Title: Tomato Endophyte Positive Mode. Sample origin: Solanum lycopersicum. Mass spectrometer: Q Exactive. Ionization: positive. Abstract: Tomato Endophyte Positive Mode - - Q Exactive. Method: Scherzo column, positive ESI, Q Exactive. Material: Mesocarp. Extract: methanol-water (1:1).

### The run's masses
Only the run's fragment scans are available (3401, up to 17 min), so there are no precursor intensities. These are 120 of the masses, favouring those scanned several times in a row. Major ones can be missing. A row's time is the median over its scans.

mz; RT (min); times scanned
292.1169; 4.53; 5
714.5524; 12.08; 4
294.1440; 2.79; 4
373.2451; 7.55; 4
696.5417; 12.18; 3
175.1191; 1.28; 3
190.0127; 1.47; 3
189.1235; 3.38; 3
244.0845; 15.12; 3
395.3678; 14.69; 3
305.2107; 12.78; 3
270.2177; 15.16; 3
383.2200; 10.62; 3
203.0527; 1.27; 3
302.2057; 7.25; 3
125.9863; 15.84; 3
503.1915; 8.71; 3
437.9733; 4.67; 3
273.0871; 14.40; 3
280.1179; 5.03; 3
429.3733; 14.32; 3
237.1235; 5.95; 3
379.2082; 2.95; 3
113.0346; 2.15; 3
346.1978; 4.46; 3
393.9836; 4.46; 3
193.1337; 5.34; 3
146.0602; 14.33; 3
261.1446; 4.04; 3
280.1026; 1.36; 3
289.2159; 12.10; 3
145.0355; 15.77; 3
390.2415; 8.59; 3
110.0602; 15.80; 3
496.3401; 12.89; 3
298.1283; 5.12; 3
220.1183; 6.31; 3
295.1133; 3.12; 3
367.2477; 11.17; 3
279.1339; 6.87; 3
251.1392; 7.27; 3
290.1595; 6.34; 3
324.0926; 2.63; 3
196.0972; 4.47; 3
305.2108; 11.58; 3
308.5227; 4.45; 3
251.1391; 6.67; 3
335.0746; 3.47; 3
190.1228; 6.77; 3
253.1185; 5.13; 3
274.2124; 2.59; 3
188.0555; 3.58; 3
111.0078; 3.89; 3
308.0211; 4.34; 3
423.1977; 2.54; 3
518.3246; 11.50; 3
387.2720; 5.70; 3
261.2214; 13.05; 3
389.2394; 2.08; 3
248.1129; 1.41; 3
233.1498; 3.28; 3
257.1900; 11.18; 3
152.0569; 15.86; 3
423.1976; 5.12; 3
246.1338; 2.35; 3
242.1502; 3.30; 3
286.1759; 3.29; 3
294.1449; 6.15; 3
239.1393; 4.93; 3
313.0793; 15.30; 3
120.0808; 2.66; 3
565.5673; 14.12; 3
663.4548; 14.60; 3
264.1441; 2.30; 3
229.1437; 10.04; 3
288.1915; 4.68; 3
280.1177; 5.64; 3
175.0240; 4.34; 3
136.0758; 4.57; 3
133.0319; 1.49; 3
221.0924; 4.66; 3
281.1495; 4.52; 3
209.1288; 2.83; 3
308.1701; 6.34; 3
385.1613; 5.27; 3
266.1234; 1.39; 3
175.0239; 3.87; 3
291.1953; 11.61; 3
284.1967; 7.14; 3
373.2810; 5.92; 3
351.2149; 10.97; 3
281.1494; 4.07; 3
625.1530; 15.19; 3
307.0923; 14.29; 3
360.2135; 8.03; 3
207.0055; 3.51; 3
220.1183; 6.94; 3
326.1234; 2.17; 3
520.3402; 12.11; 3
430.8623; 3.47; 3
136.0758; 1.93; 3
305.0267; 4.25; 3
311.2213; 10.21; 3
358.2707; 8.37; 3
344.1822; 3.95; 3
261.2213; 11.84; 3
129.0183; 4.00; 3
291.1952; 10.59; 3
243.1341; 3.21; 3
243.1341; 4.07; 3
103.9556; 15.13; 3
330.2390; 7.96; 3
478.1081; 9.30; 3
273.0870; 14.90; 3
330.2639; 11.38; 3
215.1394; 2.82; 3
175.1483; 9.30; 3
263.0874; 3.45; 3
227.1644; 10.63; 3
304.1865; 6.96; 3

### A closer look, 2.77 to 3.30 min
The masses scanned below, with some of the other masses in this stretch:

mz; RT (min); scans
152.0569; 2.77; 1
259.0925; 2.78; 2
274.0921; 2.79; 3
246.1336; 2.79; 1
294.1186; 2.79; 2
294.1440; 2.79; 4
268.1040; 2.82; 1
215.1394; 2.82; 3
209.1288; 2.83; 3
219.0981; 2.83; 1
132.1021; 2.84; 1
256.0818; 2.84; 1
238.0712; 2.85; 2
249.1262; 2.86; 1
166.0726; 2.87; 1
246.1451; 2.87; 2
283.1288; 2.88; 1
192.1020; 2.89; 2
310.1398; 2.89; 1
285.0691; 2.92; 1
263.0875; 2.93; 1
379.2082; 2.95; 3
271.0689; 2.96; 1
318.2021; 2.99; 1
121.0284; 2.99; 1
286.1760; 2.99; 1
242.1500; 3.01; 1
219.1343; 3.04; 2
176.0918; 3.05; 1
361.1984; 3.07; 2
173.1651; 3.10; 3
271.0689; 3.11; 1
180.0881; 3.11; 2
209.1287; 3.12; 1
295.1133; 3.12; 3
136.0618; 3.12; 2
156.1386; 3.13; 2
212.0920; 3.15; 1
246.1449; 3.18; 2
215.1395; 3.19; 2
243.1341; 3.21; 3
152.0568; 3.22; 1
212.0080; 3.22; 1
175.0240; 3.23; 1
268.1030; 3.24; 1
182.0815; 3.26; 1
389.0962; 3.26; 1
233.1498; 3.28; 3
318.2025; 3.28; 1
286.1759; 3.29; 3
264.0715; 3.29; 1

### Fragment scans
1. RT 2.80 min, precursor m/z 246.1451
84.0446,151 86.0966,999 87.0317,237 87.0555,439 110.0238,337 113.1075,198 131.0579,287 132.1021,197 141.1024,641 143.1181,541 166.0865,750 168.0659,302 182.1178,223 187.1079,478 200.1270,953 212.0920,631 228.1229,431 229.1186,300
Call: Likely formula C10H19N3O4 ([M+H]+, ion C10H20N3O4+). (p = 0.95).
Peak formulas, by exact mass: m/z 84.0446 C4H6NO+ (C6H14N2O3 lost); m/z 86.0966 C5H12N+ (C5H8N2O4 lost); m/z 87.0555 C3H7N2O+ (C7H13NO3 lost); m/z 110.0238 C5H4NO2+; m/z 113.1075 C6H13N2+ (C4H7NO4 lost); m/z 132.1021 C6H14NO2+ (C4H6N2O2 lost); m/z 141.1024 C7H13N2O+ (C3H7NO3 lost); m/z 143.1181 C7H15N2O+ (C3H5NO3 lost); m/z 166.0865 C9H12NO2+; m/z 168.0659 C8H10NO3+; m/z 187.1079 C8H15N2O3+ (C2H5NO lost); m/z 229.1186 C10H17N2O4+ (NH3 lost)

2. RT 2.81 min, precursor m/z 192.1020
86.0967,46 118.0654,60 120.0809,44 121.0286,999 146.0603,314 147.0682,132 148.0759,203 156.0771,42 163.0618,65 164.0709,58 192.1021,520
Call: Composition C11H14NO2+; not identified further. (p = 0.99).
Peak formulas, by exact mass: m/z 118.0654 C8H8N+ (C3H6O2 lost); m/z 120.0809 C8H10N+ (C3H4O2 lost); m/z 121.0286 C7H5O2+ (C4H9N lost); m/z 146.0603 C9H8NO+ (C2H6O lost); m/z 147.0682 C9H9NO+•; m/z 148.0759 C9H10NO+ (C2H4O lost); m/z 164.0709 C9H10NO2+ (C2H4 lost); m/z 192.1021 precursor

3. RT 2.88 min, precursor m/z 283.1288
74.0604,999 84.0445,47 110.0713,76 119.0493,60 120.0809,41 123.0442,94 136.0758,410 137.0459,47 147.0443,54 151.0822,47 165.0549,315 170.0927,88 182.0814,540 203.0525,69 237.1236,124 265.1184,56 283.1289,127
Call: [M+H]+ of C13H18N2O5; probably Thr-Tyr, CC(O)C(N)C(=O)NC(Cc1ccc(O)cc1)C(=O)O or a near isomer. (p = 0.75).
Peak formulas, by exact mass: m/z 74.0604 C3H8NO+; m/z 84.0445 C4H6NO+ (C9H13NO4 lost); m/z 119.0493 C8H7O+ (C5H12N2O4 lost); m/z 120.0809 C8H10N+ (C5H9NO5 lost); m/z 123.0442 C7H7O2+ (C6H12N2O3 lost); m/z 136.0758 C8H10NO+ (C5H9NO4 lost); m/z 147.0443 C9H7O2+ (C4H12N2O3 lost); m/z 165.0549 C9H9O3+ (C4H10N2O2 lost); m/z 182.0814 C9H12NO3+ (C4H7NO2 lost); m/z 237.1236 C12H17N2O3+ (CH2O2 lost); m/z 265.1184 C13H17N2O4+ (H2O lost); m/z 283.1289 precursor

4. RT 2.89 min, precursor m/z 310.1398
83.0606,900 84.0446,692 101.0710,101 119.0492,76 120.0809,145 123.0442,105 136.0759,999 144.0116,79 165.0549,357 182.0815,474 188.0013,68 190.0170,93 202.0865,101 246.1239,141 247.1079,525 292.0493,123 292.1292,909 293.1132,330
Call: [M+H]+ of C14H19N3O5; a weak lead is Gln-Tyr, NC(=O)CCC(N)C(=O)NC(Cc1ccc(O)cc1)C(=O)O or something close to it. (p = 0.70).
Peak formulas, by exact mass: m/z 83.0606 C4H7N2+; m/z 84.0446 C4H6NO+; m/z 101.0710 C4H9N2O+; m/z 119.0492 C8H7O+ (C6H13N3O4 lost); m/z 120.0809 C8H10N+ (C6H10N2O5 lost); m/z 123.0442 C7H7O2+ (C7H13N3O3 lost); m/z 136.0759 C8H10NO+ (C6H10N2O4 lost); m/z 165.0549 C9H9O3+ (C5H11N3O2 lost); m/z 182.0815 C9H12NO3+ (C5H8N2O2 lost); m/z 202.0865 C12H12NO2+ (C2H8N2O3 lost); m/z 246.1239 C13H16N3O2+ (CH2O2 + H2O lost); m/z 247.1079 C13H15N2O3+ (CH5NO2 lost); m/z 292.1292 C14H18N3O4+ (H2O lost); m/z 293.1132 C14H17N2O5+ (NH3 lost)

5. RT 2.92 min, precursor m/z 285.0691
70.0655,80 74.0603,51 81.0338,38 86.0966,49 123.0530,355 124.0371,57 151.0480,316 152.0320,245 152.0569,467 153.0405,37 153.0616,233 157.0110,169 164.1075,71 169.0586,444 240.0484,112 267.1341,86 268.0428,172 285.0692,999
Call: Best ion formula, uncertain: C9H14N2NaO7+. (p = 0.70). Class: Carboxylic acids and derivatives.
Ranked candidates for C9H14N2O7 [M+Na]+: NC(=O)CCC(NC(=O)C(O)CC(=O)O)C(=O)O (in silico) (0.07); NC(=O)CCC(NC(=O)CC(O)C(=O)O)C(=O)O (in silico) (0.03); none of these (0.90)
Peak formulas, by exact mass: m/z 70.0655 C4H8N+; m/z 74.0603 C3H8NO+; m/z 81.0338 C5H5O+; m/z 86.0966 C5H12N+ (C4H2NNaO7 lost); m/z 123.0530 C4H8N2NaO+ (C5H6O6 lost); m/z 124.0371 C4H7NNaO2+ (C5H7NO5 lost); m/z 151.0480 C5H8N2NaO2+ (C4H6O5 lost); m/z 152.0320 C5H7NNaO3+ (C4H7NO4 lost); m/z 153.0405 C4H9O6+ (C5H5N2NaO lost); m/z 157.0110 C4H6NaO5+ (C5H8N2O2 lost); m/z 169.0586 C5H10N2NaO3+ (C4H4O4 lost); m/z 240.0484 C8H11NNaO6+ (CH3NO lost); m/z 268.0428 C9H11NNaO7+ (NH3 lost); m/z 285.0692 precursor

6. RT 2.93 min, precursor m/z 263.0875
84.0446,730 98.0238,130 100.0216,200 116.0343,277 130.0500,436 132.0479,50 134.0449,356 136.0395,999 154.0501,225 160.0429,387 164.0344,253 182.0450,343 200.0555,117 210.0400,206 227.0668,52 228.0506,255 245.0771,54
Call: Likely formula C9H14N2O7 ([M+H]+, ion C9H15N2O7+). (p = 0.99).
Ranked candidates for C9H14N2O7 [M+H]+: NC(=O)CCC(NC(=O)C(O)CC(=O)O)C(=O)O (in silico) (0.16); NC(CCC(=O)O)C(=O)NC(CC(=O)O)C(=O)O (0.07); none of these (0.77)
Peak formulas, by exact mass: m/z 84.0446 C4H6NO+ (C5H9NO6 lost); m/z 98.0238 C4H4NO2+ (C5H11NO5 lost); m/z 116.0343 C4H6NO3+ (C5H9NO4 lost); m/z 130.0500 C5H8NO3+ (C4H7NO4 lost); m/z 134.0449 C4H8NO4+ (C5H7NO3 lost); m/z 136.0395 C7H6NO2+; m/z 154.0501 C7H8NO3+ (C2H7NO4 lost); m/z 164.0344 C8H6NO3+; m/z 182.0450 C8H8NO4+; m/z 200.0555 C8H10NO5+ (CH5NO2 lost); m/z 210.0400 C9H8NO5+ (2 H2O + NH3 lost); m/z 227.0668 C9H11N2O5+ (2 H2O lost); m/z 228.0506 C9H10NO6+ (H2O + NH3 lost); m/z 245.0771 C9H13N2O6+ (H2O lost)

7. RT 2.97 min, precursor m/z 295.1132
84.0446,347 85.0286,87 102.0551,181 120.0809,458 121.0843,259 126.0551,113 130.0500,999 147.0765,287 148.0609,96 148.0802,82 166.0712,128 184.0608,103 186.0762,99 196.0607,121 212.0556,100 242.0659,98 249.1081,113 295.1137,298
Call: Best ion formula, uncertain: C10H19N2O8+. (p = 0.72).
Peak formulas, by exact mass: m/z 84.0446 C4H6NO+; m/z 85.0286 C4H5O2+; m/z 102.0551 C4H8NO2+ (C6H11NO6 lost); m/z 120.0809 C8H10N+; m/z 126.0551 C6H8NO2+ (C4H11NO6 lost); m/z 130.0500 C5H8NO3+ (C5H11NO5 lost); m/z 147.0765 C5H11N2O3+ (C5H8O5 lost); m/z 148.0609 C5H10NO4+ (C5H9NO4 lost); m/z 166.0712 C5H12NO5+ (C5H7NO3 lost); m/z 184.0608 C8H10NO4+; m/z 186.0762 C8H12NO4+ (C2H7NO4 lost); m/z 196.0607 C9H10NO4+; m/z 212.0556 C9H10NO5+; m/z 242.0659 C10H12NO6+ (2 H2O + NH3 lost); m/z 249.1081 C9H17N2O6+ (CH2O2 lost); m/z 295.1137 precursor

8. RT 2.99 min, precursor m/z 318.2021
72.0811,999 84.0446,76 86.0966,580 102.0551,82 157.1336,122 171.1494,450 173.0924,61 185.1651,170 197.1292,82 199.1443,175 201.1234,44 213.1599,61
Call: Likely formula C14H27N3O5 ([M+H]+, ion C14H28N3O5+). (p = 0.96). Class: Polypeptides.
Peak formulas, by exact mass: m/z 72.0811 C4H10N+; m/z 84.0446 C4H6NO+; m/z 86.0966 C5H12N+; m/z 102.0551 C4H8NO2+; m/z 157.1336 C8H17N2O+ (C6H11NO4 lost); m/z 171.1494 C9H19N2O+ (C5H9NO4 lost); m/z 173.0924 C7H13N2O3+ (C7H15NO2 lost); m/z 185.1651 C10H21N2O+ (C4H7NO4 lost); m/z 197.1292 C10H17N2O2+ (C4H11NO3 lost); m/z 199.1443 C10H19N2O2+ (C4H9NO3 lost); m/z 201.1234 C9H17N2O3+ (C5H11NO2 lost); m/z 213.1599 C11H21N2O2+ (C3H7NO3 lost)

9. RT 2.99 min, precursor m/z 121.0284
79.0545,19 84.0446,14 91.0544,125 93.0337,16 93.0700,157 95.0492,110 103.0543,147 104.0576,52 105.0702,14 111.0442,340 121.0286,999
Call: Composition C7H5O2+; not identified further.

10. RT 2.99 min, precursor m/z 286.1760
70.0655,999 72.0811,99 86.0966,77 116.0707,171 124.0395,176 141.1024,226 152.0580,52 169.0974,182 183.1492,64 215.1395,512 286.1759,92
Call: [M+H]+ of C13H23N3O4; a weak lead is Ala-Pro-Val, CC(N)C(=O)N1CCCC1C(=O)NC(C(=O)O)C(C)C or something close to it. (p = 0.62).
Peak formulas, by exact mass: m/z 70.0655 C4H8N+; m/z 72.0811 C4H10N+; m/z 86.0966 C5H12N+; m/z 116.0707 C5H10NO2+ (C8H14N2O2 lost); m/z 124.0395 C6H6NO2+ (C7H18N2O2 lost); m/z 141.1024 C7H13N2O+ (C6H11NO3 lost); m/z 169.0974 C8H13N2O2+ (C5H11NO2 lost); m/z 183.1492 C10H19N2O+ (C3H5NO3 lost); m/z 215.1395 C10H19N2O3+ (C3H5NO lost); m/z 286.1759 precursor

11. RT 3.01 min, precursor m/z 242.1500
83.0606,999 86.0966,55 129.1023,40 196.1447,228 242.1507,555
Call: Likely formula C11H19N3O3 ([M+H]+, ion C11H20N3O3+). (p = 0.87).
Ranked candidates for C11H19N3O3 [M+H]+: CCC(C)C(NC(=O)C1CCC(N)=N1)C(=O)O (in silico) (0.10); CC(C)CC(NC(=O)C1CCC(N)=N1)C(=O)O (in silico) (0.09); none of these (0.81)
Peak formulas, by exact mass: m/z 83.0606 C4H7N2+ (C7H13NO3 lost); m/z 86.0966 C5H12N+ (C6H8N2O3 lost); m/z 129.1023 C6H13N2O+ (C5H7NO2 lost); m/z 196.1447 C10H18N3O+ (CH2O2 lost); m/z 242.1507 precursor

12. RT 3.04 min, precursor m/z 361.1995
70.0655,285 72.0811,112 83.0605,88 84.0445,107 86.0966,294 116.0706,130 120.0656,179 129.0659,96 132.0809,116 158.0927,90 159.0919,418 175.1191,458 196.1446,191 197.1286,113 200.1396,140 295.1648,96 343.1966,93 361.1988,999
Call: [M+H]+ of C17H24N6O3; a weak lead is tryptophylarginine, NC(N)=NCCCC(NC(=O)C(N)Cc1c[nH]c2ccccc12)C(=O)O or something close to it. (p = 0.54).
Peak formulas, by exact mass: m/z 70.0655 C4H8N+; m/z 72.0811 C4H10N+; m/z 83.0605 C4H7N2+; m/z 84.0445 C4H6NO+; m/z 86.0966 C5H12N+; m/z 116.0706 C5H10NO2+; m/z 120.0656 C4H10NO3+; m/z 129.0659 C5H9N2O2+; m/z 132.0809 C9H10N+; m/z 158.0927 C6H12N3O2+; m/z 159.0919 C10H11N2+; m/z 175.1191 C6H15N4O2+ (C11H10N2O lost); m/z 196.1446 C10H18N3O+ (C7H7N3O2 lost); m/z 197.1286 C10H17N2O2+ (C7H8N4O lost); m/z 200.1396 C9H18N3O2+ (C8H7N3O lost); m/z 295.1648 C13H21N5O3+•; m/z 361.1988 precursor

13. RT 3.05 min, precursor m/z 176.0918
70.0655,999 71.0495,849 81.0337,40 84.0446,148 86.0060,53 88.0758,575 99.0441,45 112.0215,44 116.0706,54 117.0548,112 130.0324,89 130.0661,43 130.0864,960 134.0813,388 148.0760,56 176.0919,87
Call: Likely formula C7H13NO4 ([M+H]+, ion C7H14NO4+). (p = 0.97).
Ranked candidates for C7H13NO4 [M+H]+: 5-acetamido-2-hydroxypentanoic acid, CC(=O)NCCCC(O)C(=O)O (0.11); 2-acetamido-5-hydroxypentanoic acid, CC(=O)NC(CCCO)C(=O)O (in silico) (0.07); none of these (0.82)
Peak formulas, by exact mass: m/z 70.0655 C4H8N+ (C3H6O4 lost); m/z 71.0495 C4H7O+ (C3H7NO3 lost); m/z 81.0337 C5H5O+; m/z 84.0446 C4H6NO+ (C3H8O3 lost); m/z 88.0758 C4H10NO+ (C3H4O3 lost); m/z 99.0441 C5H7O2+ (C2H7NO2 lost); m/z 116.0706 C5H10NO2+ (C2H4O2 lost); m/z 117.0548 C5H9O3+ (C2H5NO lost); m/z 130.0864 C6H12NO2+ (CH2O2 lost); m/z 134.0813 C5H12NO3+ (C2H2O lost); m/z 176.0919 precursor

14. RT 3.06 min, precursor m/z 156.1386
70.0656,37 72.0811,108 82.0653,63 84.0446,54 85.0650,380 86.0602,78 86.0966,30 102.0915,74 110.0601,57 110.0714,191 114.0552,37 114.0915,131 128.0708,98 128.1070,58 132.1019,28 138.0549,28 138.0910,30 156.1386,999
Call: Best ion formula, uncertain: C9H18NO+. (p = 0.78).
Peak formulas, by exact mass: m/z 70.0656 C4H8N+ (C5H10O lost); m/z 72.0811 C4H10N+ (C5H8O lost); m/z 82.0653 C5H8N+ (C4H10O lost); m/z 84.0446 C4H6NO+ (C5H12 lost); m/z 85.0650 C5H9O+ (C4H9N lost); m/z 86.0602 C4H8NO+ (C5H10 lost); m/z 86.0966 C5H12N+ (C4H6O lost); m/z 102.0915 C5H12NO+ (C4H6 lost); m/z 114.0915 C6H12NO+ (C3H6 lost); m/z 128.1070 C7H14NO+ (C2H4 lost); m/z 156.1386 precursor

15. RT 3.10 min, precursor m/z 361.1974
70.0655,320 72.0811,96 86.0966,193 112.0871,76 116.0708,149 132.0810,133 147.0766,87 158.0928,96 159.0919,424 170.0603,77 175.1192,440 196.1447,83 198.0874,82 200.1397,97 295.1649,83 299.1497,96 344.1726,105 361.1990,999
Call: [M+H]+ of C17H24N6O3; a weak lead is tryptophylarginine, NC(N)=NCCCC(NC(=O)C(N)Cc1c[nH]c2ccccc12)C(=O)O or something close to it. (p = 0.56).
Peak formulas, by exact mass: m/z 70.0655 C4H8N+; m/z 72.0811 C4H10N+; m/z 86.0966 C5H12N+; m/z 112.0871 C5H10N3+; m/z 116.0708 C5H10NO2+; m/z 132.0810 C9H10N+; m/z 147.0766 C5H11N2O3+; m/z 158.0928 C6H12N3O2+; m/z 159.0919 C10H11N2+; m/z 170.0603 C11H8NO+ (C6H17N5O2 lost); m/z 175.1192 C6H15N4O2+ (C11H10N2O lost); m/z 196.1447 C10H18N3O+ (C7H7N3O2 lost); m/z 198.0874 C8H12N3O3+ (C9H13N3 lost); m/z 200.1397 C9H18N3O2+ (C8H7N3O lost); m/z 295.1649 C13H21N5O3+•; m/z 299.1497 C16H19N4O2+ (CH6N2O lost); m/z 344.1726 C17H22N5O3+ (NH3 lost); m/z 361.1990 precursor

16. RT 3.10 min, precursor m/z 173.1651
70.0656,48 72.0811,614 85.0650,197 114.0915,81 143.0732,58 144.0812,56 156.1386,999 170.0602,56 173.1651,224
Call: Likely formula C9H20N2O ([M+H]+, ion C9H21N2O+). (p = 0.97).
Peak formulas, by exact mass: m/z 70.0656 C4H8N+ (C5H13NO lost); m/z 72.0811 C4H10N+ (C5H11NO lost); m/z 85.0650 C5H9O+ (C4H12N2 lost); m/z 114.0915 C6H12NO+ (C3H9N lost); m/z 156.1386 C9H18NO+ (NH3 lost); m/z 173.1651 precursor

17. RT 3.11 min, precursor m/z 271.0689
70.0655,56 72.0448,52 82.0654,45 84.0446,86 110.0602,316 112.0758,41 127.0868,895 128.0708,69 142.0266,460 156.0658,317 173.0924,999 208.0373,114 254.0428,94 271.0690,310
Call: Composition C7H16N2O7P+; not identified further. (p = 1.00). Class: Carboxylic acids and derivatives.
Peak formulas, by exact mass: m/z 70.0655 C4H8N+; m/z 72.0448 C3H6NO+ (C4H10NO6P lost); m/z 82.0654 C5H8N+ (C2H8NO7P lost); m/z 84.0446 C4H6NO+ (C3H10NO6P lost); m/z 110.0602 C6H8NO+; m/z 112.0758 C6H10NO+ (CH6NO6P lost); m/z 127.0868 C6H11N2O+ (CH5O6P lost); m/z 128.0708 C6H10NO2+ (CH6NO5P lost); m/z 142.0266 C2H9NO4P+ (C5H7NO3 lost); m/z 173.0924 C7H13N2O3+ (H3PO4 lost); m/z 208.0373 C6H11NO5P+ (CH5NO2 lost); m/z 254.0428 C7H13NO7P+ (NH3 lost); m/z 271.0690 precursor

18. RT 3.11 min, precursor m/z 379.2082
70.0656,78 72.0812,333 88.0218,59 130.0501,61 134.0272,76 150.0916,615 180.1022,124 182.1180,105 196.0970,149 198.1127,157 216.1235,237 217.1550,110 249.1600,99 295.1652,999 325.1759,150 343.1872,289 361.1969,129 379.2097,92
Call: Likely formula C16H30N2O8 ([M+H]+, ion C16H31N2O8+). (p = 0.97).
Ranked candidates for C16H30N2O8 [M+H]+: CC(C)C(NC(=O)C(NCC(=O)C(O)C(O)C(O)CO)C(C)C)C(=O)O (in silico) (0.12); CC(C)C(NC(=O)C(NCC1(O)OC(CO)C(O)C1O)C(C)C)C(=O)O (in silico) (0.04); none of these (0.84)
Peak formulas, by exact mass: m/z 70.0656 C4H8N+; m/z 72.0812 C4H10N+; m/z 130.0501 C5H8NO3+; m/z 150.0916 C9H12NO+; m/z 180.1022 C10H14NO2+; m/z 182.1180 C10H16NO2+ (C6H15NO6 lost); m/z 196.0970 C10H14NO3+; m/z 198.1127 C10H16NO3+ (C6H15NO5 lost); m/z 216.1235 C10H18NO4+ (C6H13NO4 lost); m/z 217.1550 C10H21N2O3+ (C6H10O5 lost); m/z 249.1600 C14H21N2O2+; m/z 295.1652 C15H23N2O4+; m/z 325.1759 C16H25N2O5+ (3 H2O lost); m/z 343.1872 C16H27N2O6+ (2 H2O lost); m/z 361.1969 C16H29N2O7+ (H2O lost); m/z 379.2097 precursor

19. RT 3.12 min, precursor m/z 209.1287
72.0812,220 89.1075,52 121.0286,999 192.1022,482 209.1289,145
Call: Composition C11H17N2O2+; not identified further. (p = 1.00). Class: Benzene and substituted derivatives.
Peak formulas, by exact mass: m/z 72.0812 C4H10N+ (C7H7NO2 lost); m/z 89.1075 C4H13N2+ (C7H4O2 lost); m/z 121.0286 C7H5O2+ (C4H12N2 lost); m/z 192.1022 C11H14NO2+ (NH3 lost); m/z 209.1289 precursor

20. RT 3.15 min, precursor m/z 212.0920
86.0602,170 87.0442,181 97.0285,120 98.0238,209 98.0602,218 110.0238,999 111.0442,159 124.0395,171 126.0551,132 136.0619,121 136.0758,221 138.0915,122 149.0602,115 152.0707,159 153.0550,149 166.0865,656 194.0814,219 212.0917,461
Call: Composition C10H14NO4+; not identified further. (p = 0.99).
Peak formulas, by exact mass: m/z 86.0602 C4H8NO+ (C6H6O3 lost); m/z 87.0442 C4H7O2+ (C6H7NO2 lost); m/z 97.0285 C5H5O2+ (C5H9NO2 lost); m/z 98.0238 C4H4NO2+ (C6H10O2 lost); m/z 98.0602 C5H8NO+ (C5H6O3 lost); m/z 110.0238 C5H4NO2+ (C5H10O2 lost); m/z 111.0442 C6H7O2+ (C4H7NO2 lost); m/z 124.0395 C6H6NO2+ (C4H8O2 lost); m/z 126.0551 C6H8NO2+ (C4H6O2 lost); m/z 136.0758 C8H10NO+ (C2H4O3 lost); m/z 138.0915 C8H12NO+ (C2H2O3 lost); m/z 149.0602 C9H9O2+ (CH5NO2 lost); m/z 152.0707 C8H10NO2+ (C2H4O2 lost); m/z 153.0550 C8H9O3+ (C2H5NO lost); m/z 166.0865 C9H12NO2+ (CH2O2 lost); m/z 194.0814 C10H12NO3+ (H2O lost); m/z 212.0917 precursor

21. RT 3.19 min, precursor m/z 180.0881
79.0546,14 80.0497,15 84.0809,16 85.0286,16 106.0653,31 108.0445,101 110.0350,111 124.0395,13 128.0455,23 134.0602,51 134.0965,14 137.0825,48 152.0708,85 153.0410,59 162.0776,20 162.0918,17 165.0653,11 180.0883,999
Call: [M+H]+ of C7H9N5O; a weak lead is CN(C)c1nc2nc[nH]c2c(=O)[nH]1 or something close to it. (p = 0.52).
Ranked candidates for C7H9N5O [M+H]+: CN(C)c1nc2nc[nH]c2c(=O)[nH]1 (0.42); none of these (0.58)
Peak formulas, by exact mass: m/z 80.0497 C5H6N+ (C2H4N4O lost); m/z 84.0809 C5H10N+ (C2N4O lost); m/z 110.0350 C4H4N3O+ (C3H6N2 lost); m/z 137.0825 C6H9N4+ (HNCO lost); m/z 162.0776 C7H8N5+ (H2O lost); m/z 180.0883 precursor

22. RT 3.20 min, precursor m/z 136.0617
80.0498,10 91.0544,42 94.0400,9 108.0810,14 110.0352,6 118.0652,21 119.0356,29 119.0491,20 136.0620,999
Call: Composition C5H6N5+; not identified further.

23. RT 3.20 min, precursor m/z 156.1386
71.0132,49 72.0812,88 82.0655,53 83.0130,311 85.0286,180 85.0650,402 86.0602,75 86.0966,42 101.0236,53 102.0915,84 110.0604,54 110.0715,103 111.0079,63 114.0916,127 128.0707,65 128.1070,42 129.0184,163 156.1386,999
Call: Appears at about the same time as scan 16, and the two masses fit one molecule, C9H20N2O, as [M+H]+ there and [M+H-NH3]+ here. That would make the ion C9H18NO+.

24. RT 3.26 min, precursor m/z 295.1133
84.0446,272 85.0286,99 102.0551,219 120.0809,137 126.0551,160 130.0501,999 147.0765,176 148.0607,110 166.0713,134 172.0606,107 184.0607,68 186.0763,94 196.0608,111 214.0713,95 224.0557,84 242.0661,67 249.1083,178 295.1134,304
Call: Best ion formula, uncertain: C10H19N2O8+. (p = 0.72).
Peak formulas, by exact mass: m/z 84.0446 C4H6NO+; m/z 85.0286 C4H5O2+; m/z 102.0551 C4H8NO2+ (C6H11NO6 lost); m/z 120.0809 C8H10N+; m/z 126.0551 C6H8NO2+ (C4H11NO6 lost); m/z 130.0501 C5H8NO3+ (C5H11NO5 lost); m/z 147.0765 C5H11N2O3+ (C5H8O5 lost); m/z 148.0607 C5H10NO4+ (C5H9NO4 lost); m/z 166.0713 C5H12NO5+ (C5H7NO3 lost); m/z 172.0606 C7H10NO4+ (C3H9NO4 lost); m/z 184.0607 C8H10NO4+; m/z 186.0763 C8H12NO4+ (C2H7NO4 lost); m/z 196.0608 C9H10NO4+; m/z 214.0713 C9H12NO5+; m/z 224.0557 C10H10NO5+; m/z 242.0661 C10H12NO6+ (2 H2O + NH3 lost); m/z 249.1083 C9H17N2O6+ (CH2O2 lost); m/z 295.1134 precursor

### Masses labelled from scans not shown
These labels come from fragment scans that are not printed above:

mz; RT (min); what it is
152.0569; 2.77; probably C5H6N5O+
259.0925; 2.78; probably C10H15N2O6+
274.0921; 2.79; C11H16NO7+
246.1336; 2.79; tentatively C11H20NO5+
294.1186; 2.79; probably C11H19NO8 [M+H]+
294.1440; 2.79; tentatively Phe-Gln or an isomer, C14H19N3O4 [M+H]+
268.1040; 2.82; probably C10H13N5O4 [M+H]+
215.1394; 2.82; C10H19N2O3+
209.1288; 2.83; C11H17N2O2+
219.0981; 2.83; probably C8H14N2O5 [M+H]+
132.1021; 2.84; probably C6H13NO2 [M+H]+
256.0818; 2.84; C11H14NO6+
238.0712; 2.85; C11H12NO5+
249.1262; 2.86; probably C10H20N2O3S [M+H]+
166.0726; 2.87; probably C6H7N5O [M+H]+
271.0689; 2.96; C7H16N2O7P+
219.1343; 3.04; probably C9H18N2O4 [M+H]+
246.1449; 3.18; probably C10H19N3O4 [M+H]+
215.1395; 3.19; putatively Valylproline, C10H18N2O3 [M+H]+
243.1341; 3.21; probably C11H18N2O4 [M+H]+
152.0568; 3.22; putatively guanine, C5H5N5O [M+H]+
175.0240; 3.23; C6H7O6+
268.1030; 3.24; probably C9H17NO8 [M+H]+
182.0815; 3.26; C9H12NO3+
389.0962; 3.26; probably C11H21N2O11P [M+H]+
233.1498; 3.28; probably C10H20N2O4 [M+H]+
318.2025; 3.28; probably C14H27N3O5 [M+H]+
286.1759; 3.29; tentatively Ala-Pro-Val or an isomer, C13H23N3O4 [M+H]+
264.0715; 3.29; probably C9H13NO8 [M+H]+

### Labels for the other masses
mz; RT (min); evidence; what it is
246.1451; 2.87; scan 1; probably C10H19N3O4 [M+H]+
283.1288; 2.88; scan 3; likely Thr-Tyr or an isomer, C13H18N2O5 [M+H]+
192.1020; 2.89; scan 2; C11H14NO2+
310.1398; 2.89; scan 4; tentatively Gln-Tyr or an isomer, C14H19N3O5 [M+H]+
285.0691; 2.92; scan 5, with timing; probably [M+Na]+ of the molecule that gives 263.0875 (C9H14N2O7)
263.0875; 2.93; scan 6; probably C9H14N2O7 [M+H]+
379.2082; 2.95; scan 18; probably C16H30N2O8 [M+H]+
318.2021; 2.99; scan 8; probably C14H27N3O5 [M+H]+
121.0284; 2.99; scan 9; probably C7H5O2+
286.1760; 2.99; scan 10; tentatively Ala-Pro-Val or an isomer, C13H23N3O4 [M+H]+
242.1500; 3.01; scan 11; probably C11H19N3O3 [M+H]+
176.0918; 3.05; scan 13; probably C7H13NO4 [M+H]+
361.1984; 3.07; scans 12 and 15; tentatively tryptophylarginine or an isomer, C17H24N6O3 [M+H]+
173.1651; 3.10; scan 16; probably C9H20N2O [M+H]+
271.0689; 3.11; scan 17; C7H16N2O7P+
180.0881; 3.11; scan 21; tentatively CN(C)c1nc2nc[nH]c2c(=O)[nH]1 or an isomer, C7H9N5O [M+H]+
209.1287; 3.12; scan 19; C11H17N2O2+
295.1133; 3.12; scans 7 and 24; tentatively C10H19N2O8+
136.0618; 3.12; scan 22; probably C5H6N5+
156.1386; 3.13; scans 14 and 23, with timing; probably [M+H-NH3]+ of the molecule that gives 173.1651 (C9H20N2O)
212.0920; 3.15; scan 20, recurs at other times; C10H14NO4+ (perhaps background, or a peak's tail)
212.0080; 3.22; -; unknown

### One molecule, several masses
- At 2.93 min, 2 masses probably come from one molecule, C9H14N2O7: 263.0875 [M+H]+ and 285.0691 [M+Na]+.
- At 3.10 min, 2 masses probably come from one molecule, C9H20N2O: 173.1651 [M+H]+ and 156.1386 [M+H-NH3]+.